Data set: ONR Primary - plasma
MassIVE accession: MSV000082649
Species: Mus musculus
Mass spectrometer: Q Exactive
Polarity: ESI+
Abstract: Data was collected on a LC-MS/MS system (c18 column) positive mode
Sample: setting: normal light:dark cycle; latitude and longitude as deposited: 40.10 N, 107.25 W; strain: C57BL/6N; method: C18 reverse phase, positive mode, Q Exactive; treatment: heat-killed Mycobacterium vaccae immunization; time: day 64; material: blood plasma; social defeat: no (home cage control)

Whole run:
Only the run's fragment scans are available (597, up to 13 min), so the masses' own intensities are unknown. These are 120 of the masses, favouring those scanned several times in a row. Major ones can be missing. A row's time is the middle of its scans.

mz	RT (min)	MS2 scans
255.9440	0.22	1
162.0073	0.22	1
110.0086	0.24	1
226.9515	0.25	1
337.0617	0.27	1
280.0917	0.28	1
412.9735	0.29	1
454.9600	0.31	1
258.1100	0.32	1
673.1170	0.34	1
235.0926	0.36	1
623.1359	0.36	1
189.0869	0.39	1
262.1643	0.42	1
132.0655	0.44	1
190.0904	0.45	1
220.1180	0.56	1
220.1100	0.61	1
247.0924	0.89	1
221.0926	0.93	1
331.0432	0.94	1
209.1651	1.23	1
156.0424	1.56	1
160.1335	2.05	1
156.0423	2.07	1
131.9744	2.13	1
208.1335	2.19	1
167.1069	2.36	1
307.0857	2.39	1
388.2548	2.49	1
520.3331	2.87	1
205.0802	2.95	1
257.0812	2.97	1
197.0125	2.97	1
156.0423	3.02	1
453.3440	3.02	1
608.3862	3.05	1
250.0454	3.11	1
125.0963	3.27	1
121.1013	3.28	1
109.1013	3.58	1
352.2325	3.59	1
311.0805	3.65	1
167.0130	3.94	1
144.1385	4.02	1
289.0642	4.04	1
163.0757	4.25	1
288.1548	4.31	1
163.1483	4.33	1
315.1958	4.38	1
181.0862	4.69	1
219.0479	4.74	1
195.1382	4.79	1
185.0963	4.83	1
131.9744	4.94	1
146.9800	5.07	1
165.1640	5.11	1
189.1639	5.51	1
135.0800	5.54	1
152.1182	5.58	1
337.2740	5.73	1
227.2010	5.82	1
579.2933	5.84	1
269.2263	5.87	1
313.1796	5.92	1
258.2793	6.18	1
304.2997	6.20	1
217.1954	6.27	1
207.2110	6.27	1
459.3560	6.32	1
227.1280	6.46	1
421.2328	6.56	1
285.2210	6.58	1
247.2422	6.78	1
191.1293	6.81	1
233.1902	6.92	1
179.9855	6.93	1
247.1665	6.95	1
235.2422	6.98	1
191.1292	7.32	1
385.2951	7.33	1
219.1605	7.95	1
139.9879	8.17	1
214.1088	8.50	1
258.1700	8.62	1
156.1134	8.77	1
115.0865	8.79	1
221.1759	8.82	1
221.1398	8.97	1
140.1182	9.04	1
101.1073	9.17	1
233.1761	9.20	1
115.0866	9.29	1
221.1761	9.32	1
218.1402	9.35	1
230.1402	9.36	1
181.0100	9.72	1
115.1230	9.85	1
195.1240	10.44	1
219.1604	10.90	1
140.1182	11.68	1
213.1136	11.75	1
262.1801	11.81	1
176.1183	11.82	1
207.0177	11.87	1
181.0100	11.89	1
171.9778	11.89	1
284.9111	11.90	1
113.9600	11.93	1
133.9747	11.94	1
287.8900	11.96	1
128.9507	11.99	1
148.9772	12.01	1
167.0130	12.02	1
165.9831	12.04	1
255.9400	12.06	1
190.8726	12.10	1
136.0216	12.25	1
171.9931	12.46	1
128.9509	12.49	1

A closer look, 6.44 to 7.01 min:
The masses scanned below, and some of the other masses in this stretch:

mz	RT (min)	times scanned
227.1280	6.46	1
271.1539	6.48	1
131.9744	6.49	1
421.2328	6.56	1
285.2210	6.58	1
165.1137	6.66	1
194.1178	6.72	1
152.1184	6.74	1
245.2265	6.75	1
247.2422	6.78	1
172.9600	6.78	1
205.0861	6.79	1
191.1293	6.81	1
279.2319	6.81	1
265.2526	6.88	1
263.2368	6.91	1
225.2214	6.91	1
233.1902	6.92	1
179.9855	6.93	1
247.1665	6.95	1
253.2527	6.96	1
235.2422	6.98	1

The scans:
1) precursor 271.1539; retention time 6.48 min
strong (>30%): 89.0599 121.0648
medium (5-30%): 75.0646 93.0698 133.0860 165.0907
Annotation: The ion is C14H23O5+. Likely class: Phenol ethers.
Peak assignments:
  89.0599 = C4H9O2+
  93.0698 = C7H9+
  121.0648 = C8H9O+
  133.0860 = C6H13O3+
  165.0907 = C10H13O2+

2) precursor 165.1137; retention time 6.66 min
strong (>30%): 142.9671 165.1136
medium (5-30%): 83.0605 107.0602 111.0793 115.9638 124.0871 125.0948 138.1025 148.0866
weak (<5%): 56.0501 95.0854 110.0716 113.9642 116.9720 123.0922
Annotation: The ion is C8H13N4+.
Peak assignments:
  56.0501 = C3H6N+
  83.0605 = C4H7N2+ (loss of C4H6N2)
  107.0602 = C6H7N2+ (loss of C2H6N2)
  110.0716 = C5H8N3+ (loss of C3H5N)
  123.0922 = C7H11N2+ (loss of CH2N2)
  124.0871 = C6H10N3+ (loss of C2H3N)
  138.1025 = C7H12N3+ (loss of HCN)
  148.0866 = C8H10N3+ (loss of NH3)
  165.1136 = C8H13N4+ (precursor)

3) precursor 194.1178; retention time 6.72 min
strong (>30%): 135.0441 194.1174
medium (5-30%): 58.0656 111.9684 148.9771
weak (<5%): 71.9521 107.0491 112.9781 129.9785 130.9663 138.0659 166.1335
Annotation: [M]+ of C11H16NO2; best candidate, uncertain: (4-carboxyphenyl)methyl-trimethylazanium, C[N+](C)(C)Cc1ccc(C(=O)O)cc1.
Peak assignments:
  58.0656 = C3H8N+
  107.0491 = C7H7O+ (loss of C4H9NO)
  135.0441 = C8H7O2+ (loss of C3H9N)
  194.1174 = C11H16NO2+ (precursor)
Chance of each structure for C11H16NO2 [M]+:
  (4-carboxyphenyl)methyl-trimethylazanium, C[N+](C)(C)Cc1ccc(C(=O)O)cc1 0.58
  (3-carboxyphenyl)methyl-trimethylazanium, C[N+](C)(C)Cc1cccc(C(=O)O)c1 0.06
  other 0.36

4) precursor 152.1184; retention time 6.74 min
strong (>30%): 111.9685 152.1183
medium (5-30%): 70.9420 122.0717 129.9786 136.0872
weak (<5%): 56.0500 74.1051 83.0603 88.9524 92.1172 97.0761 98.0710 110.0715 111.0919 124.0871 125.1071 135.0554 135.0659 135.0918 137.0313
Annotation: Ion formula probably C8H14N3+. The call may need more than this one scan.

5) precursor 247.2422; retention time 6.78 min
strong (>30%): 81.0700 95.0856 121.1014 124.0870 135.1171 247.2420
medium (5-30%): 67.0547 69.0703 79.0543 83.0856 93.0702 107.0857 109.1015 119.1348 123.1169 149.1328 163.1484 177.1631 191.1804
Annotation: The ion is C18H31+.
Peak assignments:
  67.0547 = C5H7+
  69.0703 = C5H9+
  79.0543 = C6H7+
  81.0700 = C6H9+
  83.0856 = C6H11+
  93.0702 = C7H9+
  95.0856 = C7H11+
  107.0857 = C8H11+
  109.1015 = C8H13+
  121.1014 = C9H13+
  123.1169 = C9H15+
  135.1171 = C10H15+
  149.1328 = C11H17+ (loss of C7H14)
  163.1484 = C12H19+ (loss of C6H12)
  177.1631 = C13H21+ (loss of C5H10)
  191.1804 = C14H23+ (loss of C4H8)
  247.2420 = C18H31+ (precursor)
Chance of each structure:
  octadeca-7,9,12-trien-6-ol, CCCCCC=CCC=CC=CC(O)CCCCC as [M+H-H2O]+ 0.16
  octadeca-9,12,15-trien-8-ol, CCC=CCC=CCC=CC(O)CCCCCCC as [M+H-H2O]+ 0.08
  octadeca-3,6,9,12-tetraene, CCC=CCC=CCC=CCC=CCCCCC as [M+H]+ 0.06
  other 0.70

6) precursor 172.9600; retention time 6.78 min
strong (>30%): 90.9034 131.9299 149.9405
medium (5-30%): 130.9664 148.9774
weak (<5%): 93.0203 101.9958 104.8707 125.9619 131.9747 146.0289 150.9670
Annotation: Reads as inorganic or metal-containing ion.

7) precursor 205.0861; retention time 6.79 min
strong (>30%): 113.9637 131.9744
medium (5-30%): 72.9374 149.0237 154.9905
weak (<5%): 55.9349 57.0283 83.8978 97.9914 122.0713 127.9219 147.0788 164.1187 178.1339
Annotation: Ion formula probably C12H13O3+. The call may need more than this one scan. Much of the strong signal is not assigned to this ion.

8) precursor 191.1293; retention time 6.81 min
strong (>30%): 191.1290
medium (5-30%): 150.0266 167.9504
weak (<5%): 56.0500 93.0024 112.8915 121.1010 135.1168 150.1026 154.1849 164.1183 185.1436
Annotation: Neutral losses: HCN to 164.1183. By mass alone: 164.1183 C9H14N3+, 150.1026 C8H12N3+, 135.1168 C10H15+, 121.1010 C9H13+, 56.0500 C3H6N+. No formula scored well. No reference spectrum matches.

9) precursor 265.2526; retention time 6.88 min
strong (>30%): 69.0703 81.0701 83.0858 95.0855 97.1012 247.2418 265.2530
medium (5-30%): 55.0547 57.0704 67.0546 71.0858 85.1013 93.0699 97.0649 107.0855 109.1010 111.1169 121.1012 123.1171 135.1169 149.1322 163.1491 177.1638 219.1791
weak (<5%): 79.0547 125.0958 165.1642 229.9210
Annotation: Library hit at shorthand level: FA 18:1 | C18H34O2 | [M+H-H2O]+. Class: fatty acid.
Peak assignments:
  55.0547 = C4H7+
  57.0704 = C4H9+
  67.0546 = C5H7+
  69.0703 = C5H9+
  71.0858 = C5H11+
  79.0547 = C6H7+
  81.0701 = C6H9+
  83.0858 = C6H11+
  85.1013 = C6H13+
  93.0699 = C7H9+
  95.0855 = C7H11+
  97.0649 = C6H9O+
  97.1012 = C7H13+
  107.0855 = C8H11+
  109.1010 = C8H13+
  111.1169 = C8H15+
  121.1012 = C9H13+
  123.1171 = C9H15+
  125.0958 = C8H13O+
  135.1169 = C10H15+
  149.1322 = C11H17+
  163.1491 = C12H19+
  165.1642 = C12H21+
  177.1638 = C13H21+ (loss of C5H12O)
  247.2418 = C18H31+ (loss of H2O)
  265.2530 = C18H33O+ (precursor)

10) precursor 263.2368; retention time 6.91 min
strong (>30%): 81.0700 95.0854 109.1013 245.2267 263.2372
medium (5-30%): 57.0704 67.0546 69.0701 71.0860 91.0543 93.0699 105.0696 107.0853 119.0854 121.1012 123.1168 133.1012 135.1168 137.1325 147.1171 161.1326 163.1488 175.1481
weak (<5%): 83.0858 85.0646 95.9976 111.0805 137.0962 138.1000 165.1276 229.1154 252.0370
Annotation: The ion is C18H31O+. Likely class: Fatty Acyls.
Peak assignments:
  57.0704 = C4H9+
  67.0546 = C5H7+
  69.0701 = C5H9+
  71.0860 = C5H11+
  81.0700 = C6H9+
  83.0858 = C6H11+
  85.0646 = C5H9O+
  91.0543 = C7H7+
  93.0699 = C7H9+
  95.0854 = C7H11+
  105.0696 = C8H9+
  107.0853 = C8H11+
  109.1013 = C8H13+
  111.0805 = C7H11O+
  119.0854 = C9H11+
  121.1012 = C9H13+
  123.1168 = C9H15+
  133.1012 = C10H13+
  135.1168 = C10H15+
  137.0962 = C9H13O+
  137.1325 = C10H17+
  147.1171 = C11H15+
  161.1326 = C12H17+
  163.1488 = C12H19+
  165.1276 = C11H17O+ (loss of C7H14)
  175.1481 = C13H19+ (loss of C5H12O)
  245.2267 = C18H29+ (loss of H2O)
  263.2372 = C18H31O+ (precursor)

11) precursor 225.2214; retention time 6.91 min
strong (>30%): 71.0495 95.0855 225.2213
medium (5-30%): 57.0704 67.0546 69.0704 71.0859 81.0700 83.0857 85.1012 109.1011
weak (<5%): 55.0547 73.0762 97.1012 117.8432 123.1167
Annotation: The ion is C15H29O+.
Peak assignments:
  55.0547 = C4H7+
  57.0704 = C4H9+
  67.0546 = C5H7+
  69.0704 = C5H9+
  71.0495 = C4H7O+
  71.0859 = C5H11+
  81.0700 = C6H9+
  83.0857 = C6H11+
  85.1012 = C6H13+
  95.0855 = C7H11+
  97.1012 = C7H13+
  109.1011 = C8H13+
  123.1167 = C9H15+
  225.2213 = C15H29O+ (precursor)

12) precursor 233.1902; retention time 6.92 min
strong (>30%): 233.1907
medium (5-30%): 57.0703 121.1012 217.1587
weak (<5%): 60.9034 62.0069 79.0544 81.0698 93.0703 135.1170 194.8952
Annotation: The ion is C16H25O+.
Peak assignments:
  57.0703 = C4H9+
  79.0544 = C6H7+
  81.0698 = C6H9+
  93.0703 = C7H9+
  121.1012 = C9H13+
  135.1170 = C10H15+ (loss of C6H10O)
  217.1587 = C15H21O+ (loss of CH4)
  233.1907 = C16H25O+ (precursor)

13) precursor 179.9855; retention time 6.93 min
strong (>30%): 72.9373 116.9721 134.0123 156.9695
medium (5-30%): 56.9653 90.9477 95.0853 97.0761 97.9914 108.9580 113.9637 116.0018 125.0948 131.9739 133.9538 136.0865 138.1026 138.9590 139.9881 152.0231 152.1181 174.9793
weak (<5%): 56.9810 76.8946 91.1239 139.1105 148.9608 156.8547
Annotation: Likely iron adduct ion: FeC5H6N3O+.

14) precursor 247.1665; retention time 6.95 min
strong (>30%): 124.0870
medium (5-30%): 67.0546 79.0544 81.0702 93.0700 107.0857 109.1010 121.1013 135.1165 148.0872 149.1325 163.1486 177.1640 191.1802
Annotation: The ion is C12H19N6+.
Peak assignments:
  67.0546 = C5H7+
  79.0544 = C6H7+
  81.0702 = C6H9+
  93.0700 = C7H9+
  107.0857 = C8H11+
  109.1010 = C8H13+
  124.0870 = C6H10N3+
  148.0872 = C8H10N3+ (loss of C4H9N3)

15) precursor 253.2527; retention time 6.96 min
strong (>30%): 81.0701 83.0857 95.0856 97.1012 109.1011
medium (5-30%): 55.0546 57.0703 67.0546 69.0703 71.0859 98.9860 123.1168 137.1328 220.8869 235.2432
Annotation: The ion is C17H33O+.
Peak assignments:
  55.0546 = C4H7+
  57.0703 = C4H9+
  67.0546 = C5H7+
  69.0703 = C5H9+
  71.0859 = C5H11+
  81.0701 = C6H9+
  83.0857 = C6H11+
  95.0856 = C7H11+
  97.1012 = C7H13+
  109.1011 = C8H13+
  123.1168 = C9H15+
  137.1328 = C10H17+

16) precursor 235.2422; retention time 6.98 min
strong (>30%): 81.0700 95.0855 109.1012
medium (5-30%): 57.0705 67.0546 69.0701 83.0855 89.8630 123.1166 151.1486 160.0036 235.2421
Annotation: The ion is C17H31+.
Peak assignments:
  57.0705 = C4H9+
  67.0546 = C5H7+
  69.0701 = C5H9+
  81.0700 = C6H9+
  83.0855 = C6H11+
  95.0855 = C7H11+
  109.1012 = C8H13+
  123.1166 = C9H15+
  151.1486 = C11H19+ (loss of C6H12)
  235.2421 = C17H31+ (precursor)
Chance of each structure:
  heptadeca-8,10-dien-7-ol, CCCCCCC=CC=CC(O)CCCCCC as [M+H-H2O]+ 0.14
  heptadeca-9,11-dien-8-ol, CCCCCC=CC=CC(O)CCCCCCC as [M+H-H2O]+ 0.14
  heptadeca-7,9-dien-6-ol, CCCCCCCC=CC=CC(O)CCCCC as [M+H-H2O]+ 0.13
  3Z,6Z,9Z-Heptadecatriene, CCC=CCC=CCC=CCCCCCCC as [M+H]+ 0.08
  other 0.51

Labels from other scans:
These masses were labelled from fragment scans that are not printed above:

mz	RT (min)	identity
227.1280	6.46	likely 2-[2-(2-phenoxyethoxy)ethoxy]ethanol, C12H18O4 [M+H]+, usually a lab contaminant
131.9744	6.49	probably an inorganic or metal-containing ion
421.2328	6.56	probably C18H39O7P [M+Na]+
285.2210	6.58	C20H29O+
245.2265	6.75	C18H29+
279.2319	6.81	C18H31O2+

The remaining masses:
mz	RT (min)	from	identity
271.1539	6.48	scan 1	C14H23O5+
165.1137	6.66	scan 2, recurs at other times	C8H13N4+ (perhaps background, or a peak's tail)
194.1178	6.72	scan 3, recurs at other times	tentatively (4-carboxyphenyl)methyl-trimethylazanium, C11H16NO2 [M]+, usually a lab contaminant (perhaps background, or a peak's tail)
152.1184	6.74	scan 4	tentatively C8H14N3+
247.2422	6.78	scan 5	C18H31+
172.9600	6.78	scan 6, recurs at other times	probably an inorganic or metal-containing ion (perhaps background, or a peak's tail)
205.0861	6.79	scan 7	tentatively C12H13O3+ (the spectrum may be mixed)
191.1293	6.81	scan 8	unknown
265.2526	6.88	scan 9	putatively FA 18:1, C18H34O2 [M+H-H2O]+
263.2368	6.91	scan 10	C18H31O+
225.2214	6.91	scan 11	C15H29O+
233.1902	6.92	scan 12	C16H25O+
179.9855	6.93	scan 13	probably an iron adduct ion
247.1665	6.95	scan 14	C12H19N6+
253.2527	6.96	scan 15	C17H33O+
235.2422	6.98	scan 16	C17H31+